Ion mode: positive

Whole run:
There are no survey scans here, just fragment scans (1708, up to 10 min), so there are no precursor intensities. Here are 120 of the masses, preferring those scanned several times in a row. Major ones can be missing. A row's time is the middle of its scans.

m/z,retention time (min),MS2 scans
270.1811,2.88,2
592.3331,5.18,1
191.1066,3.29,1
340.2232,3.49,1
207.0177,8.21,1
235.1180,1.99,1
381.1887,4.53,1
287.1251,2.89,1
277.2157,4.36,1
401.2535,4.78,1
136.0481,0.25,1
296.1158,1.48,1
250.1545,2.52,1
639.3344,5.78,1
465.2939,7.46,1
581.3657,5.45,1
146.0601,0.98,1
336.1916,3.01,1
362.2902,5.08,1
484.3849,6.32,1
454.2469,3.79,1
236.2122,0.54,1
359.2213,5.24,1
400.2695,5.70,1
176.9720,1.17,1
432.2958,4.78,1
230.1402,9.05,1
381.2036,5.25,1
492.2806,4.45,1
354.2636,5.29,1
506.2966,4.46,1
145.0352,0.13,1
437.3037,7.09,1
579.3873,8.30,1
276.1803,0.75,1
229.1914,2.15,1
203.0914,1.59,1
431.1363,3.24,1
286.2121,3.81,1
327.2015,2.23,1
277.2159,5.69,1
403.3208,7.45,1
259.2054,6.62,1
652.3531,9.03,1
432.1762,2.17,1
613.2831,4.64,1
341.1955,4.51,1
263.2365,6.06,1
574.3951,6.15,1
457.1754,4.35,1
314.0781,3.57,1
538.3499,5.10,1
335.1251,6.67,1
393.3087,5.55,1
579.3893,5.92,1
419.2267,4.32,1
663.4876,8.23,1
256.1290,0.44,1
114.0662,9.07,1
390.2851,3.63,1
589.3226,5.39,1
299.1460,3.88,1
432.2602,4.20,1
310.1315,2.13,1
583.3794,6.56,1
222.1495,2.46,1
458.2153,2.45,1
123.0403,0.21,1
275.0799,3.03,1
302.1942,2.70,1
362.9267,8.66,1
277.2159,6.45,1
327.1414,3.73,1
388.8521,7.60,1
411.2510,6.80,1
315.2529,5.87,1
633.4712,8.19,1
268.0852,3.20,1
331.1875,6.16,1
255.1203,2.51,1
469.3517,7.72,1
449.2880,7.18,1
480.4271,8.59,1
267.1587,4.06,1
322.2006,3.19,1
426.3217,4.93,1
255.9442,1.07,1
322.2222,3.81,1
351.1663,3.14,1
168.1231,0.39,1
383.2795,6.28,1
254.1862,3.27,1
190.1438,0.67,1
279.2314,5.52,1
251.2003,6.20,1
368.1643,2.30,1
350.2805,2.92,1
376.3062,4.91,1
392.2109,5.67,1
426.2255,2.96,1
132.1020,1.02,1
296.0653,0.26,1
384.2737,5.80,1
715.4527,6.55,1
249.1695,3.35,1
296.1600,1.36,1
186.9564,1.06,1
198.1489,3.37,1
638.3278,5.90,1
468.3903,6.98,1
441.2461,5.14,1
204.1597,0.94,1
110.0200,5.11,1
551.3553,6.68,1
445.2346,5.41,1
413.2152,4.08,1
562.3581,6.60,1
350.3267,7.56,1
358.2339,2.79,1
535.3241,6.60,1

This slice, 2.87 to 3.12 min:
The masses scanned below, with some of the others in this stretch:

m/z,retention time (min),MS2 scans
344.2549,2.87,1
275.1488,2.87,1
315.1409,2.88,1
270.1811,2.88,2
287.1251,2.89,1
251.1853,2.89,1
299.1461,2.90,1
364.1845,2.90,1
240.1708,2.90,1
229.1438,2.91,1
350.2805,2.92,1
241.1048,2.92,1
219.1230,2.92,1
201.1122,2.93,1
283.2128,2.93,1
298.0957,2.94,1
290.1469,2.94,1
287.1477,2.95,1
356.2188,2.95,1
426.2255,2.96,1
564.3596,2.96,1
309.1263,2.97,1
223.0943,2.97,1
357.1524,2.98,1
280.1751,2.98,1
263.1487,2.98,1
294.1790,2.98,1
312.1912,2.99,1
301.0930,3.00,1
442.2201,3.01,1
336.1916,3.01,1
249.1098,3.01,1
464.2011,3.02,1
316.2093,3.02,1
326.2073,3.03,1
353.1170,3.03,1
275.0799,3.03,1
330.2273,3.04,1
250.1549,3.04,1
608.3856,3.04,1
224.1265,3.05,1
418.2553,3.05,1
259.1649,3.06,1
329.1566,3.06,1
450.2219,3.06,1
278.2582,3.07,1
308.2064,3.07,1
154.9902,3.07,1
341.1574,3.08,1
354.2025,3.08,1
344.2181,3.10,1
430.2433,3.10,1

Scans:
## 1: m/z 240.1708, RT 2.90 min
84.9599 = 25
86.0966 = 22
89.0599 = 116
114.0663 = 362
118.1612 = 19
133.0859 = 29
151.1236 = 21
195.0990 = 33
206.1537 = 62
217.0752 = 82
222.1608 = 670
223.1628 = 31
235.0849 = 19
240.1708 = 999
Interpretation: Ion C12H22N3O2+, likely [M+H]+ of C12H21N3O2; structure open. Estimated probability 0.90.
Annotated peaks: m/z 114.0663 C4H8N3O+ | m/z 222.1608 C12H20N3O+ loss of H2O | m/z 240.1708 precursor

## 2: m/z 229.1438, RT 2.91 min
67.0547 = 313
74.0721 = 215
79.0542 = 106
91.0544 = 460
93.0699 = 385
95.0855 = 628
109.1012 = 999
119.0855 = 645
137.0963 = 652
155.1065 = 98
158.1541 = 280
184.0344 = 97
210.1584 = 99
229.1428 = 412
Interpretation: Ion C12H21O4+, likely [M+H]+ of C12H20O4; structure open. Estimated probability 0.95.
Annotated peaks: m/z 67.0547 C5H7+ | m/z 79.0542 C6H7+ | m/z 91.0544 C7H7+ | m/z 93.0699 C7H9+ | m/z 95.0855 C7H11+ | m/z 109.1012 C8H13+ | m/z 119.0855 C9H11+ | m/z 137.0963 C9H13O+ loss of C3H8O3 | m/z 155.1065 C9H15O2+ loss of C3H6O2 | m/z 229.1428 precursor

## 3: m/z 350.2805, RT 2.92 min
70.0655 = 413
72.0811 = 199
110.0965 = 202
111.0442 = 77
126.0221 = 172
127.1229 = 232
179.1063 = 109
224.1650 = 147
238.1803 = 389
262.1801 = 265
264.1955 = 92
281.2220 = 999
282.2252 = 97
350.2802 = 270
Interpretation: The ion is C20H36N3O2+. Estimated probability 0.98.
Annotated peaks: m/z 70.0655 C4H8N+ | m/z 72.0811 C4H10N+ | m/z 110.0965 C7H12N+ | m/z 111.0442 C6H7O2+ | m/z 127.1229 C7H15N2+ | m/z 179.1063 C11H15O2+ | m/z 224.1650 C13H22NO2+ | m/z 238.1803 C14H24NO2+ | m/z 262.1801 C16H24NO2+ loss of C4H12N2 | m/z 264.1955 C16H26NO2+ loss of C4H10N2 | m/z 281.2220 C16H29N2O2+ loss of C4H7N | m/z 350.2802 precursor

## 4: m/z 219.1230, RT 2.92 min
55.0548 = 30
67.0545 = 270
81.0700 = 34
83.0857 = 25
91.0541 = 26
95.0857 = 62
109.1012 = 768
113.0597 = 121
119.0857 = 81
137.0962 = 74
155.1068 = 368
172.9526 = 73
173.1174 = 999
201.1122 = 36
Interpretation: Ion C10H19O5+, likely [M+H]+ of C10H18O5; structure open. Estimated probability 0.99.
Annotated peaks: m/z 67.0545 C5H7+ | m/z 95.0857 C7H11+ | m/z 109.1012 C8H13+ | m/z 113.0597 C6H9O2+ | m/z 119.0857 C9H11+ | m/z 137.0962 C9H13O+ | m/z 155.1068 C9H15O2+ loss of CH2O2 + H2O | m/z 173.1174 C9H17O3+ loss of CH2O2
Possible structures for C10H18O5 [M+H]+ (probability): 2-Hydroxydecanedioic acid, O=C(O)CCCCCCCC(O)C(=O)O 44% | other 56%

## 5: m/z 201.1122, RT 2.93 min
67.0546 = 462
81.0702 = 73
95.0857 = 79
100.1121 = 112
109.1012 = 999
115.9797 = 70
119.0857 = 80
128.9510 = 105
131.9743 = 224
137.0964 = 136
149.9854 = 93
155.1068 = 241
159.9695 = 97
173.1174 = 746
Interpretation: Elutes with scan 4, and together they fit one molecule, C10H18O5, as [M+H]+ there and [M+H-H2O]+ here. That would make the ion C10H17O4+.
Annotated peaks: m/z 67.0546 C5H7+ | m/z 81.0702 C6H9+ | m/z 95.0857 C7H11+ | m/z 109.1012 C8H13+ loss of C2H4O4 | m/z 119.0857 C9H11+ | m/z 137.0964 C9H13O+ loss of CH2O2 + H2O | m/z 155.1068 C9H15O2+ loss of CH2O2 | m/z 173.1174 C9H17O3+ loss of CO

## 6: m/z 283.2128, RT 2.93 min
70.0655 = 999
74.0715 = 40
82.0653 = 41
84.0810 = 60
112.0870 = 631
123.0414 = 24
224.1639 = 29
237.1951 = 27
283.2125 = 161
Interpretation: Ion C14H27N4O2+; neutral C14H26N4O2, RDBE 4; structure open.
Annotated peaks: m/z 70.0655 C4H8N+ | m/z 82.0653 C5H8N+ | m/z 84.0810 C5H10N+ | m/z 112.0870 C5H10N3+ | m/z 283.2125 precursor

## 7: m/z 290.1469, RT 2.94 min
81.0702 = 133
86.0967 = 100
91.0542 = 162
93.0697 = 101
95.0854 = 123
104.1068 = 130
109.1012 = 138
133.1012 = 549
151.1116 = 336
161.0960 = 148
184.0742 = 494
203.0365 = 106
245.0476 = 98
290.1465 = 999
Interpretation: Low-mass fragments fit 133.1012 C10H13+, 109.1012 C8H13+, 104.1068 C5H14NO+, 95.0854 C7H11+, 93.0697 C7H9+, 91.0542 C7H7+, 86.0967 C5H12N+, 81.0702 C6H9+. Possible markers: 104.1068 (choline), 91.0542 (benzyl or tropylium). No confident formula. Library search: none.

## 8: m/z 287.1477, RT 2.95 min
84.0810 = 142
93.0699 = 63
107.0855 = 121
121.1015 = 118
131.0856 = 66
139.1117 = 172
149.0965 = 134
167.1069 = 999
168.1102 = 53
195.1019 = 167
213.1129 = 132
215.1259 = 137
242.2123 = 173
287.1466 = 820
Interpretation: Precursor loses C6H12O6 to 107.0855. Low-mass fragments fit 149.0965 C10H13O+, 131.0856 C10H11+, 121.1015 C9H13+, 107.0855 C8H11+, 93.0699 C7H9+, 84.0810 C5H10N+. No confident formula. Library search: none.

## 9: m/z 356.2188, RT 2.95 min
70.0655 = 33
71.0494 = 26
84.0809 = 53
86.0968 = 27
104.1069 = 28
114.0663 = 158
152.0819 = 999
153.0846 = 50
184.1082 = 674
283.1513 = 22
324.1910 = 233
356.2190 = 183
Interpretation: Low-mass fragments fit 152.0819 C7H10N3O+, 84.0809 C5H10N+. No confident formula. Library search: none.

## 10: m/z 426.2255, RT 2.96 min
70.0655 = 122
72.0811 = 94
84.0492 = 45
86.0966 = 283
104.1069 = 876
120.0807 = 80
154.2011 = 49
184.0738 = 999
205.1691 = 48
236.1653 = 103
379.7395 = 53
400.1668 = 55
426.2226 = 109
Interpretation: A weak lead: LPC 10:1;O, C18H36NO8P, [M+H]+. Estimated probability 0.57.
Annotated peaks: m/z 70.0655 C4H8N+ | m/z 72.0811 C4H10N+ | m/z 86.0966 C5H12N+ | m/z 104.1069 C5H14NO+ | m/z 120.0807 C8H10N+ | m/z 184.0738 C5H15NO4P+ | m/z 426.2226 precursor

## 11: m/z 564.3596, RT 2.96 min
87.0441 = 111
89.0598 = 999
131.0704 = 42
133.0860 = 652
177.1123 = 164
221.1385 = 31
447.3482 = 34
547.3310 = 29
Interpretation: Level 3: C24H50O13 | [M+NH4]+ | dodecaethylene glycol or isomer | C(COCCOCCOCCOCCOCCOCCOCCOCCOCCO)OCCOCCO. (Organic oxygen compounds > Organooxygen compounds).
Annotated peaks: m/z 87.0441 C4H7O2+ | m/z 89.0598 C4H9O2+ | m/z 131.0704 C6H11O3+ | m/z 133.0860 C6H13O3+ | m/z 177.1123 C8H17O4+ | m/z 221.1385 C10H21O5+ | m/z 547.3310 C24H51O13+ loss of NH3

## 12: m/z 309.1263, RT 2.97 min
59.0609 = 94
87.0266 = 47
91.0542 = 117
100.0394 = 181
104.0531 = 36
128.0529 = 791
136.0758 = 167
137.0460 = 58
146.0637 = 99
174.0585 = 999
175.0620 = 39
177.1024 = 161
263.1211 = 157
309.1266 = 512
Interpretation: The ion is C15H21N2O3S+. Estimated probability 1.00. Class: Carboxylic acids and derivatives.
Annotated peaks: m/z 59.0609 C2H7N2+ | m/z 87.0266 C4H7S+ | m/z 91.0542 C7H7+ | m/z 100.0394 C4H6NO2+ | m/z 128.0529 C6H10NS+ | m/z 136.0758 C8H10NO+ | m/z 146.0637 C6H12NOS+ | m/z 174.0585 C7H12NO2S+ | m/z 177.1024 C10H13N2O+ | m/z 263.1211 C14H19N2OS+ loss of CH2O2 | m/z 309.1266 precursor

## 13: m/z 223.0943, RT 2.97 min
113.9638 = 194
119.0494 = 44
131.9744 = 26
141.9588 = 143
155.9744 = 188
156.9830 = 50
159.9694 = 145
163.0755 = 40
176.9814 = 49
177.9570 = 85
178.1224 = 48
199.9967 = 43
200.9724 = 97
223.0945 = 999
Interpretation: The ion is C10H16NaO4+. Another ion of the same compound would help confirm this.

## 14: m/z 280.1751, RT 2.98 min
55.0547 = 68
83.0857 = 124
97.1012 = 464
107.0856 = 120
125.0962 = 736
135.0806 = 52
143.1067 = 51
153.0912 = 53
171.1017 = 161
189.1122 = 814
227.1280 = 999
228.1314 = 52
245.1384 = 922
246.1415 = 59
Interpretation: Ion C12H26NO6+, likely [M+NH4]+ of C12H22O6; structure open. Estimated probability 1.00.
Annotated peaks: m/z 55.0547 C4H7+ | m/z 83.0857 C6H11+ | m/z 97.1012 C7H13+ | m/z 107.0856 C8H11+ | m/z 125.0962 C8H13O+ | m/z 135.0806 C9H11O+ | m/z 143.1067 C8H15O2+ | m/z 153.0912 C9H13O2+ | m/z 171.1017 C9H15O3+ | m/z 189.1122 C9H17O4+ loss of C3H9NO2 | m/z 227.1280 C12H19O4+ loss of 2 H2O + NH3 | m/z 245.1384 C12H21O5+ loss of H2O + NH3

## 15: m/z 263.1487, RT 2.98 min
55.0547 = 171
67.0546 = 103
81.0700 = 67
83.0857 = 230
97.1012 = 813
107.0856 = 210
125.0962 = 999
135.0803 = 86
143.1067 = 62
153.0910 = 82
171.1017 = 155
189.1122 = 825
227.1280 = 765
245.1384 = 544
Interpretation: Elutes with scan 14, and the two masses fit one molecule, C12H22O6, as [M+NH4]+ there and [M+H]+ here. Tentative: MG 9:1;O2 (C12H22O6, [M+H]+). Only the carbons, unsaturation and extra oxygens of the chain are known. Compound class: monoacylglycerol.
Annotated peaks: m/z 55.0547 C4H7+ | m/z 67.0546 C5H7+ | m/z 81.0700 C6H9+ | m/z 83.0857 C6H11+ | m/z 97.1012 C7H13+ | m/z 107.0856 C8H11+ | m/z 125.0962 C8H13O+ | m/z 135.0803 C9H11O+ | m/z 143.1067 C8H15O2+ | m/z 153.0910 C9H13O2+ | m/z 171.1017 C9H15O3+ loss of C3H8O3 | m/z 189.1122 C9H17O4+ loss of C3H6O2 | m/z 227.1280 C12H19O4+ loss of 2 H2O | m/z 245.1384 C12H21O5+ loss of H2O

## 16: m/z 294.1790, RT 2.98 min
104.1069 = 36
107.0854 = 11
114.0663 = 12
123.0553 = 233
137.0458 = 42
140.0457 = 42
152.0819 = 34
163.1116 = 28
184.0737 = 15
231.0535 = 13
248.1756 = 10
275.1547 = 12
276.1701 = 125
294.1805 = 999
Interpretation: Low-mass fragments fit 104.1069 C5H14NO+. Possible markers: 104.1069 (choline). No confident formula. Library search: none.

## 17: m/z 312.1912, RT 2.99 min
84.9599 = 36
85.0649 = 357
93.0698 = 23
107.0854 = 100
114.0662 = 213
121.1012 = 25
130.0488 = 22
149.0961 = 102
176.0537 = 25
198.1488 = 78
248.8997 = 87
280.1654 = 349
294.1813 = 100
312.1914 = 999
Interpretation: Best ion formula, uncertain: C15H26N3O4+. Estimated probability 0.55.
Annotated peaks: m/z 85.0649 C5H9O+ | m/z 93.0698 C7H9+ | m/z 107.0854 C8H11+ | m/z 114.0662 C4H8N3O+ | m/z 121.1012 C9H13+ | m/z 149.0961 C10H13O+ | m/z 198.1488 C11H20NO2+ | m/z 280.1654 C14H22N3O3+ loss of CH4O | m/z 294.1813 C15H24N3O3+ loss of H2O | m/z 312.1914 precursor

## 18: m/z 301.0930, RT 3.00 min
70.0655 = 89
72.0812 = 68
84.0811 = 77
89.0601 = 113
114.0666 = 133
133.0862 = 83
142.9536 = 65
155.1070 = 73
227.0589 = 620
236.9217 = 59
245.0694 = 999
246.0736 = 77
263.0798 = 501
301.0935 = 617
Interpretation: Likely metal adduct ion. Estimated probability 0.64.

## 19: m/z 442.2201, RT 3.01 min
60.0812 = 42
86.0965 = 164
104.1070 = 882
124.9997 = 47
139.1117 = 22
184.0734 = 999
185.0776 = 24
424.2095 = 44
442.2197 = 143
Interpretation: Ion C18H37NO9P+, likely [M+H]+ of C18H36NO9P; structure open. Estimated probability 0.91. Class: Glycerophospholipids.
Annotated peaks: m/z 60.0812 C3H10N+ | m/z 86.0965 C5H12N+ | m/z 104.1070 C5H14NO+ | m/z 124.9997 C2H6O4P+ | m/z 184.0734 C5H15NO4P+ | m/z 424.2095 C18H35NO8P+ loss of H2O | m/z 442.2197 precursor

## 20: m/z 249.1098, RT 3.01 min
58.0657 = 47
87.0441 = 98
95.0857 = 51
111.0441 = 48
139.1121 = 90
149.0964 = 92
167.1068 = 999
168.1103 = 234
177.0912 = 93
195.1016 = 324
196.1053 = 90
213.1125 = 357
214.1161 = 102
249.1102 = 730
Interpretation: Low-mass fragments fit 149.0964 C10H13O+, 139.1121 C9H15O+, 95.0857 C7H11+, 87.0441 C4H7O2+. No confident formula. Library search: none.

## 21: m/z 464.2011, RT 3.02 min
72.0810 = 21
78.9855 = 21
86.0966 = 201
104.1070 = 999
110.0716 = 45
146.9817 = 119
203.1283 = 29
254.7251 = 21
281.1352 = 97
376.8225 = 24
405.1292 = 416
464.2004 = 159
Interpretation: Appears at about the same time as scan 19, and the two masses fit one molecule, C18H36NO9P, as [M+H]+ there and [M+Na]+ here. So this ion is probably C18H36NNaO9P+.
Annotated peaks: m/z 86.0966 C5H12N+ | m/z 104.1070 C5H14NO+ | m/z 146.9817 C2H5NaO4P+ | m/z 281.1352 C13H22NaO5+ | m/z 405.1292 C15H27NaO9P+ loss of C3H9N | m/z 464.2004 precursor

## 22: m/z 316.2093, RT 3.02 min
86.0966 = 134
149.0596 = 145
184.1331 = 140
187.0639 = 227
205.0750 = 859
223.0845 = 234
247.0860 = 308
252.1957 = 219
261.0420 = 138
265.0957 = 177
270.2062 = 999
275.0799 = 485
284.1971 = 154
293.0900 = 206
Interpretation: Low-mass fragments fit 86.0966 C5H12N+. No confident formula. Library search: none.

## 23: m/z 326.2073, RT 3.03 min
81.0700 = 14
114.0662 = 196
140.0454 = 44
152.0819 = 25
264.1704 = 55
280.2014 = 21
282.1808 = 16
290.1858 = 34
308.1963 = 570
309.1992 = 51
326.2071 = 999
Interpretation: Best ion formula, uncertain: C16H28N3O4+. Estimated probability 0.75.
Annotated peaks: m/z 114.0662 C4H8N3O+ | m/z 140.0454 C5H6N3O2+ | m/z 152.0819 C7H10N3O+ | m/z 264.1704 C14H22N3O2+ loss of C2H6O2 | m/z 290.1858 C16H24N3O2+ loss of 2 H2O | m/z 308.1963 C16H26N3O3+ loss of H2O | m/z 326.2071 precursor

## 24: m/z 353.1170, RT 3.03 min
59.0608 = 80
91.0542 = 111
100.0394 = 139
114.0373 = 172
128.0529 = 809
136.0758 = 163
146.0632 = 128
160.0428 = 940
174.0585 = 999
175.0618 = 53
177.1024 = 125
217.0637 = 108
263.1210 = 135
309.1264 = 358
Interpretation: [M+H]+ of C16H20N2O5S; best candidate, uncertain: Benzylpenicilloic acid, CC1(C)SC(C(NC(=O)Cc2ccccc2)C(=O)O)NC1C(=O)O. Estimated probability 0.69. Class: Carboxylic acids and derivatives.
Annotated peaks: m/z 59.0608 C2H7N2+ | m/z 91.0542 C7H7+ | m/z 100.0394 C4H6NO2+ | m/z 114.0373 C5H8NS+ | m/z 128.0529 C6H10NS+ | m/z 136.0758 C8H10NO+ | m/z 146.0632 C6H12NOS+ | m/z 160.0428 C6H10NO2S+ | m/z 174.0585 C7H12NO2S+ | m/z 177.1024 C10H13N2O+ | m/z 217.0637 C8H13N2O3S+ | m/z 263.1210 C14H19N2OS+ loss of C2H2O4 | m/z 309.1264 C15H21N2O3S+ loss of CO2
Possible structures for C16H20N2O5S [M+H]+ (probability): Benzylpenicilloic acid, CC1(C)SC(C(NC(=O)Cc2ccccc2)C(=O)O)NC1C(=O)O 69% | CC1(C)C(C(=O)O)N2C(=O)C(NC(=O)Cc3ccccc3)C2[SH]1O 7% | other 24%

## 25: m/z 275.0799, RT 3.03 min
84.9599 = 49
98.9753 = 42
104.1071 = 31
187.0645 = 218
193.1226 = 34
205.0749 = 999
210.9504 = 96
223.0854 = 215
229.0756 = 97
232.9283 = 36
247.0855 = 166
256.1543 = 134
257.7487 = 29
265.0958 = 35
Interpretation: Likely calcium adduct ion: CaC10H19O6+. Estimated probability 0.88.

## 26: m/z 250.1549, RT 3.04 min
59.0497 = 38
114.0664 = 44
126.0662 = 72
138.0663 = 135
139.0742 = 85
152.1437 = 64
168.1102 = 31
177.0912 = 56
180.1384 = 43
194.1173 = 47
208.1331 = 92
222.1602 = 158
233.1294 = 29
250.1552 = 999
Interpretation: Ion C13H20N3O2+, likely [M+H]+ of C13H19N3O2; structure open. Estimated probability 0.84.
Annotated peaks: m/z 59.0497 C3H7O+ | m/z 114.0664 C4H8N3O+ | m/z 126.0662 C5H8N3O+ | m/z 138.0663 C6H8N3O+ | m/z 139.0742 C6H9N3O+• | m/z 152.1437 C10H18N+ loss of C3H2N2O2 | m/z 177.0912 C11H13O2+ loss of C2H7N3 | m/z 180.1384 C11H18NO+ loss of C2H2N2O | m/z 194.1173 C11H16NO2+ loss of C2H4N2 | m/z 208.1331 C12H18NO2+ loss of CH2N2 | m/z 222.1602 C12H20N3O+ loss of CO | m/z 233.1294 C13H17N2O2+ loss of NH3 | m/z 250.1552 precursor

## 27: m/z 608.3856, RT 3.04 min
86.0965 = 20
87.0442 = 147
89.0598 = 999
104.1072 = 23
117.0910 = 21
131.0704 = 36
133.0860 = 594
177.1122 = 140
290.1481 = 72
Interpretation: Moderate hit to HO-PEG13-OH, O(CCOCCO)CCOCCOCCOCCOCCOCCOCCOCCOCCOCCOCCO; C26H54O14 as [M+NH4]+. The formula is firmer than the structure.
Annotated peaks: m/z 87.0442 C4H7O2+ | m/z 89.0598 C4H9O2+ | m/z 117.0910 C6H13O2+ | m/z 133.0860 C6H13O3+ | m/z 177.1122 C8H17O4+

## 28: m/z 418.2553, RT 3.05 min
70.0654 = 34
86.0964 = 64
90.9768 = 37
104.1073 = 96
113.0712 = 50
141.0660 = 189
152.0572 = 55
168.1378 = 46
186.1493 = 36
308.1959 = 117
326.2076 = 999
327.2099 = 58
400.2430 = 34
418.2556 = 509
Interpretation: Low-mass fragments fit 141.0660 C6H9N2O2+, 104.1073 C5H14NO+, 86.0964 C5H12N+. Candidate ion formulas, none certain: C19H36N3O7+, score 0.28. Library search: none.

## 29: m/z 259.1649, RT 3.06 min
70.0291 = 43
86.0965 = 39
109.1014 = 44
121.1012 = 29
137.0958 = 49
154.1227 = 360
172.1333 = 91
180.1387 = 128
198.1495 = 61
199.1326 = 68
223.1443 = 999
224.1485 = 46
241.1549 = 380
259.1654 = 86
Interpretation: Ion C12H23N2O4+, likely [M+H]+ of C12H22N2O4; structure open. Estimated probability 0.91. Class: Fatty Acyls.
Annotated peaks: m/z 70.0291 C3H4NO+ | m/z 109.1014 C8H13+ | m/z 137.0958 C9H13O+ | m/z 154.1227 C9H16NO+ | m/z 172.1333 C9H18NO2+ loss of C3H5NO2 | m/z 180.1387 C11H18NO+ loss of CH5NO3 | m/z 198.1495 C11H20NO2+ loss of CH3NO2 | m/z 199.1326 C11H19O3+ loss of CH4N2O | m/z 223.1443 C12H19N2O2+ loss of 2 H2O | m/z 241.1549 C12H21N2O3+ loss of H2O | m/z 259.1654 precursor

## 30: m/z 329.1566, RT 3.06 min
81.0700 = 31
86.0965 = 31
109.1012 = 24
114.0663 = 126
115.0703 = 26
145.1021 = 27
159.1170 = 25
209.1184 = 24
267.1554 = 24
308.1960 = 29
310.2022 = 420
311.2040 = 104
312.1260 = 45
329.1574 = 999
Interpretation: Low-mass fragments fit 159.1170 C12H15+, 145.1021 C11H13+, 109.1012 C8H13+, 86.0965 C5H12N+, 81.0700 C6H9+. No confident formula. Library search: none.

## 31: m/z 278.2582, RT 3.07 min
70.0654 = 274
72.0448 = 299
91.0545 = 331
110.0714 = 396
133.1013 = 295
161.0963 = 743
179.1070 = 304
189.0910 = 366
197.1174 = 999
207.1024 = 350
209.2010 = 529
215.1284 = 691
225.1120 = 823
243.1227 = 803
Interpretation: Low-mass fragments fit 133.1013 C10H13+, 110.0714 C5H8N3+, 91.0545 C7H7+, 72.0448 C3H6NO+, 70.0654 C4H8N+. Possible markers: 110.0714 (histidine immonium), 91.0545 (benzyl or tropylium), 70.0654 (proline immonium). No confident formula. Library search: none.

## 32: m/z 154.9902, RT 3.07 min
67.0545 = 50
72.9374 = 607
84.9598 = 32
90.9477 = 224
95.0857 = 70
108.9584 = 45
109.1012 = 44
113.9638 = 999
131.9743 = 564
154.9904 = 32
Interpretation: Likely inorganic or metal-containing ion. Estimated probability 0.80.

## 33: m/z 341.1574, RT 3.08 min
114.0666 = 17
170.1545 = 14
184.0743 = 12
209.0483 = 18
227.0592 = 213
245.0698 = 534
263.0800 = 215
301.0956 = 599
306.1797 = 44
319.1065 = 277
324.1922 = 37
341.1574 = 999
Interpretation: The ion is C15H26NaO7+. Another ion of the same compound would help confirm this. Much of the strong signal is not assigned to this ion.

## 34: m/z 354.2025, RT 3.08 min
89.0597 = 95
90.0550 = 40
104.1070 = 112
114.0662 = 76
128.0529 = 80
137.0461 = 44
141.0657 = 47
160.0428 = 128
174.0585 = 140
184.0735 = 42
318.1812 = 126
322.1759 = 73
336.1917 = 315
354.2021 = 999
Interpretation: Best ion formula, uncertain: C17H28N3O5+. Another ion of the same compound would help confirm this. Estimated probability 0.51.
Annotated peaks: m/z 90.0550 C3H8NO2+ | m/z 104.1070 C5H14NO+ | m/z 114.0662 C4H8N3O+ | m/z 141.0657 C6H9N2O2+ | m/z 318.1812 C17H24N3O3+ loss of 2 H2O | m/z 322.1759 C16H24N3O4+ loss of CH4O | m/z 336.1917 C17H26N3O4+ loss of H2O | m/z 354.2021 precursor

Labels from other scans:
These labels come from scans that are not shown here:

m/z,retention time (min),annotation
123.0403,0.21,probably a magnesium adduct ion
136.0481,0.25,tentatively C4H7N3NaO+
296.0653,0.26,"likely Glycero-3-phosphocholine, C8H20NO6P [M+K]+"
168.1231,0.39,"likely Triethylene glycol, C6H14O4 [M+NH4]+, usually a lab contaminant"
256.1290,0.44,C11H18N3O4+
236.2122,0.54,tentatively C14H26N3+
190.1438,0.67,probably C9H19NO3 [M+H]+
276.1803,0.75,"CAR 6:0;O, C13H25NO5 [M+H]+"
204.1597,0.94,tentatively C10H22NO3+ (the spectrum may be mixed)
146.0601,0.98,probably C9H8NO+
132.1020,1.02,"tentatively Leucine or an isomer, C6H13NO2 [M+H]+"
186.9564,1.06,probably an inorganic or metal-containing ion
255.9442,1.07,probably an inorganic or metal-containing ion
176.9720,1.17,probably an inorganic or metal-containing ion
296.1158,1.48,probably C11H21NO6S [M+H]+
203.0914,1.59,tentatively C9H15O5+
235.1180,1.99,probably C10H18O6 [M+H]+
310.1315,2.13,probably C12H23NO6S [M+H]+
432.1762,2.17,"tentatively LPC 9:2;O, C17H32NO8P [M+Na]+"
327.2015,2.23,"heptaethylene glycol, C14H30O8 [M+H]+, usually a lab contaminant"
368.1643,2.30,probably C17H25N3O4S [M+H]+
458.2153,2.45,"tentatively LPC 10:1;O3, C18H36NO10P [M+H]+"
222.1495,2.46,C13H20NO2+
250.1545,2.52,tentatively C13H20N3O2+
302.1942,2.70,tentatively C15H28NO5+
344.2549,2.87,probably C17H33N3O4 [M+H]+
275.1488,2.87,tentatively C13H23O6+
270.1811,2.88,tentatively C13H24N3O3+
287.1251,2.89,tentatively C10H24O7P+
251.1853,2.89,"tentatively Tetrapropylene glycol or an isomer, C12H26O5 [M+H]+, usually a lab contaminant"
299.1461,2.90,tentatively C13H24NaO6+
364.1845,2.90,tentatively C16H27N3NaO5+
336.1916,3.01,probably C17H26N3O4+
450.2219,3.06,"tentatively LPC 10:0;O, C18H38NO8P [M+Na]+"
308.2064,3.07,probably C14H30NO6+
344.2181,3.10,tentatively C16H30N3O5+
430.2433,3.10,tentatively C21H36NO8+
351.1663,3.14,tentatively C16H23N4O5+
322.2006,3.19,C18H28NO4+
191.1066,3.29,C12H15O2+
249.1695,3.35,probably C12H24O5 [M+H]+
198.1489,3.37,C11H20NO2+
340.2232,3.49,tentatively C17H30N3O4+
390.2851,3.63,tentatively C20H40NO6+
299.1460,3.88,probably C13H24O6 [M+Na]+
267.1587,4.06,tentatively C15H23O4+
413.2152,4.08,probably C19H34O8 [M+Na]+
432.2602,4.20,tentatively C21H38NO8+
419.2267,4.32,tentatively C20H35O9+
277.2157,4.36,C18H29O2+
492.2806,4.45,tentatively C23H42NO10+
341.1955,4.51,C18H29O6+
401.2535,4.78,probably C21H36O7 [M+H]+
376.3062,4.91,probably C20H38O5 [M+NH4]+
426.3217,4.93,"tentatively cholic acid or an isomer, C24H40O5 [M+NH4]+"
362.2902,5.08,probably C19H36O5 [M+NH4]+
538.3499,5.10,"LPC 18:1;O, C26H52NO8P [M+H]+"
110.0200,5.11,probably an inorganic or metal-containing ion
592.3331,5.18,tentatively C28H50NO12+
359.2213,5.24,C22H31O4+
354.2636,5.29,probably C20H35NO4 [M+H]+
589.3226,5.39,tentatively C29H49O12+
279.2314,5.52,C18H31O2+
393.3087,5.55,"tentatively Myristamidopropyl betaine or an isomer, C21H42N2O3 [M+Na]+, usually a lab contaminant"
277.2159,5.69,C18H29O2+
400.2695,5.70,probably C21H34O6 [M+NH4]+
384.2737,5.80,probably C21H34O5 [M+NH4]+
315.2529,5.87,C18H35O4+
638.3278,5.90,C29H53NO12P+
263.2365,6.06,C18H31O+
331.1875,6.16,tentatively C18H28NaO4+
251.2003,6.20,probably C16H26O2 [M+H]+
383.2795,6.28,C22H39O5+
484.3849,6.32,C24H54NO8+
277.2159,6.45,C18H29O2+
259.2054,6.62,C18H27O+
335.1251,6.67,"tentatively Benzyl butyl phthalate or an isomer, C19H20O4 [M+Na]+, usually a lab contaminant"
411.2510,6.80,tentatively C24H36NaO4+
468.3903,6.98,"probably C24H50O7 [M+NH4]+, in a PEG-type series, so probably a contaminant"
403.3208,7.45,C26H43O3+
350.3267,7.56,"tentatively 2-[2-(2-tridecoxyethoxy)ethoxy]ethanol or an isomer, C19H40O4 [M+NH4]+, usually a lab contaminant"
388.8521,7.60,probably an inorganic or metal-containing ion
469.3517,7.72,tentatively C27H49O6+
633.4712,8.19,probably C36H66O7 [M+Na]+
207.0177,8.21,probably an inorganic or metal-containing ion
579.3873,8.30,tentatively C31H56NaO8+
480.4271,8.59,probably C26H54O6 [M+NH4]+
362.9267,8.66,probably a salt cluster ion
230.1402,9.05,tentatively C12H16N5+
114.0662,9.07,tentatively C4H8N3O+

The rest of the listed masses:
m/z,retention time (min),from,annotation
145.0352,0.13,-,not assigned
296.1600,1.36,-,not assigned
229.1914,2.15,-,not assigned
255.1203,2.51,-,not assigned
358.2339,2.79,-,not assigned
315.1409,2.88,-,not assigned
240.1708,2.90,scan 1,probably C12H21N3O2 [M+H]+
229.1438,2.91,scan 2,probably C12H20O4 [M+H]+
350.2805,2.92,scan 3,C20H36N3O2+
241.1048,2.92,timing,probably [M+Na]+ of the molecule that gives 219.1230 (C10H18O5)
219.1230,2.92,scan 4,probably C10H18O5 [M+H]+
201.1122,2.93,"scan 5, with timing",probably [M+H-H2O]+ of the molecule that gives 219.1230 (C10H18O5)
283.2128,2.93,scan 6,C14H27N4O2+
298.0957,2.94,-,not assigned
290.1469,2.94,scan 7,not assigned
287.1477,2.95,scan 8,not assigned
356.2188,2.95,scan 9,not assigned
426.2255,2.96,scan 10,"tentatively LPC 10:1;O, C18H36NO8P [M+H]+"
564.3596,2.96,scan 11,"tentatively dodecaethylene glycol or an isomer, C24H50O13 [M+NH4]+, usually a lab contaminant"
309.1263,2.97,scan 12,C15H21N2O3S+
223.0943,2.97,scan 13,probably C10H16NaO4+
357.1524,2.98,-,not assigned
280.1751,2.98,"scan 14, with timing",probably [M+NH4]+ of the molecule that gives 263.1487 (tentatively MG 9:1;O2 or an isomer)
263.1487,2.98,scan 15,"tentatively MG 9:1;O2 or an isomer, C12H22O6 [M+H]+"
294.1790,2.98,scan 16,not assigned
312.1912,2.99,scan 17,tentatively C15H26N3O4+
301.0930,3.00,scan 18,probably a metal adduct ion
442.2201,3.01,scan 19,probably C18H36NO9P [M+H]+
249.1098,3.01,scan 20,not assigned
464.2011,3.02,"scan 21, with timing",probably [M+Na]+ of the molecule that gives 442.2201 (C18H36NO9P)
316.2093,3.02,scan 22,not assigned
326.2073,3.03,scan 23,tentatively C16H28N3O4+
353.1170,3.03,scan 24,"tentatively Benzylpenicilloic acid, C16H20N2O5S [M+H]+"
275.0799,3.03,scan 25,probably a calcium adduct ion
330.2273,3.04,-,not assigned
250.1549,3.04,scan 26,probably C13H19N3O2 [M+H]+
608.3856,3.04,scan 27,"tentatively HO-PEG13-OH or an isomer, C26H54O14 [M+NH4]+, usually a lab contaminant"
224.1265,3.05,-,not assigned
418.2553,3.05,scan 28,not assigned
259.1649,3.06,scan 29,probably C12H22N2O4 [M+H]+
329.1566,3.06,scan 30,not assigned
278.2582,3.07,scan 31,not assigned
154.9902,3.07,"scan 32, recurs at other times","probably an inorganic or metal-containing ion (perhaps background, or a peak's tail)"
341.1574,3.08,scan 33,probably C15H26NaO7+ (the spectrum may be mixed)
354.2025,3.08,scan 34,tentatively C17H28N3O5+
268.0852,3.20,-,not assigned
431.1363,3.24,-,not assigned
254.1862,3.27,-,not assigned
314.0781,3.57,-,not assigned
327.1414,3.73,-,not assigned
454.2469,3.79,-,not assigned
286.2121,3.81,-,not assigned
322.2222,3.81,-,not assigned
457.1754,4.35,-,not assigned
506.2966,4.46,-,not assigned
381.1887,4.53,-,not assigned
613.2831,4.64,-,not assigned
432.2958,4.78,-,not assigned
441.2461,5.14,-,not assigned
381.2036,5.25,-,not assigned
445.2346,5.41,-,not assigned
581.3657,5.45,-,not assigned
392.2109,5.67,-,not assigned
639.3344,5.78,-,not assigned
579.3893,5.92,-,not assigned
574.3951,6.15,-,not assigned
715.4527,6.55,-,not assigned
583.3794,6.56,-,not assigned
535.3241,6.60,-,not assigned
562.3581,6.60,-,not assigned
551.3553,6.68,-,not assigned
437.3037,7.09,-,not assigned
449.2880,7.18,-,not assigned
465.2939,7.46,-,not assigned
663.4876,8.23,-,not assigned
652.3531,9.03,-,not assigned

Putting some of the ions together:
- At 2.92 min, 3 masses probably come from one molecule, C10H18O5: 219.1230 [M+H]+, 241.1048 [M+Na]+ and 201.1122 [M+H-H2O]+.
- At 2.98 min, 2 masses probably come from one molecule, tentatively MG 9:1;O2 or an isomer (C12H22O6): 263.1487 [M+H]+ and 280.1751 [M+NH4]+.
- At 3.01 min, 2 masses probably come from one molecule, C18H36NO9P: 442.2201 [M+H]+ and 464.2011 [M+Na]+.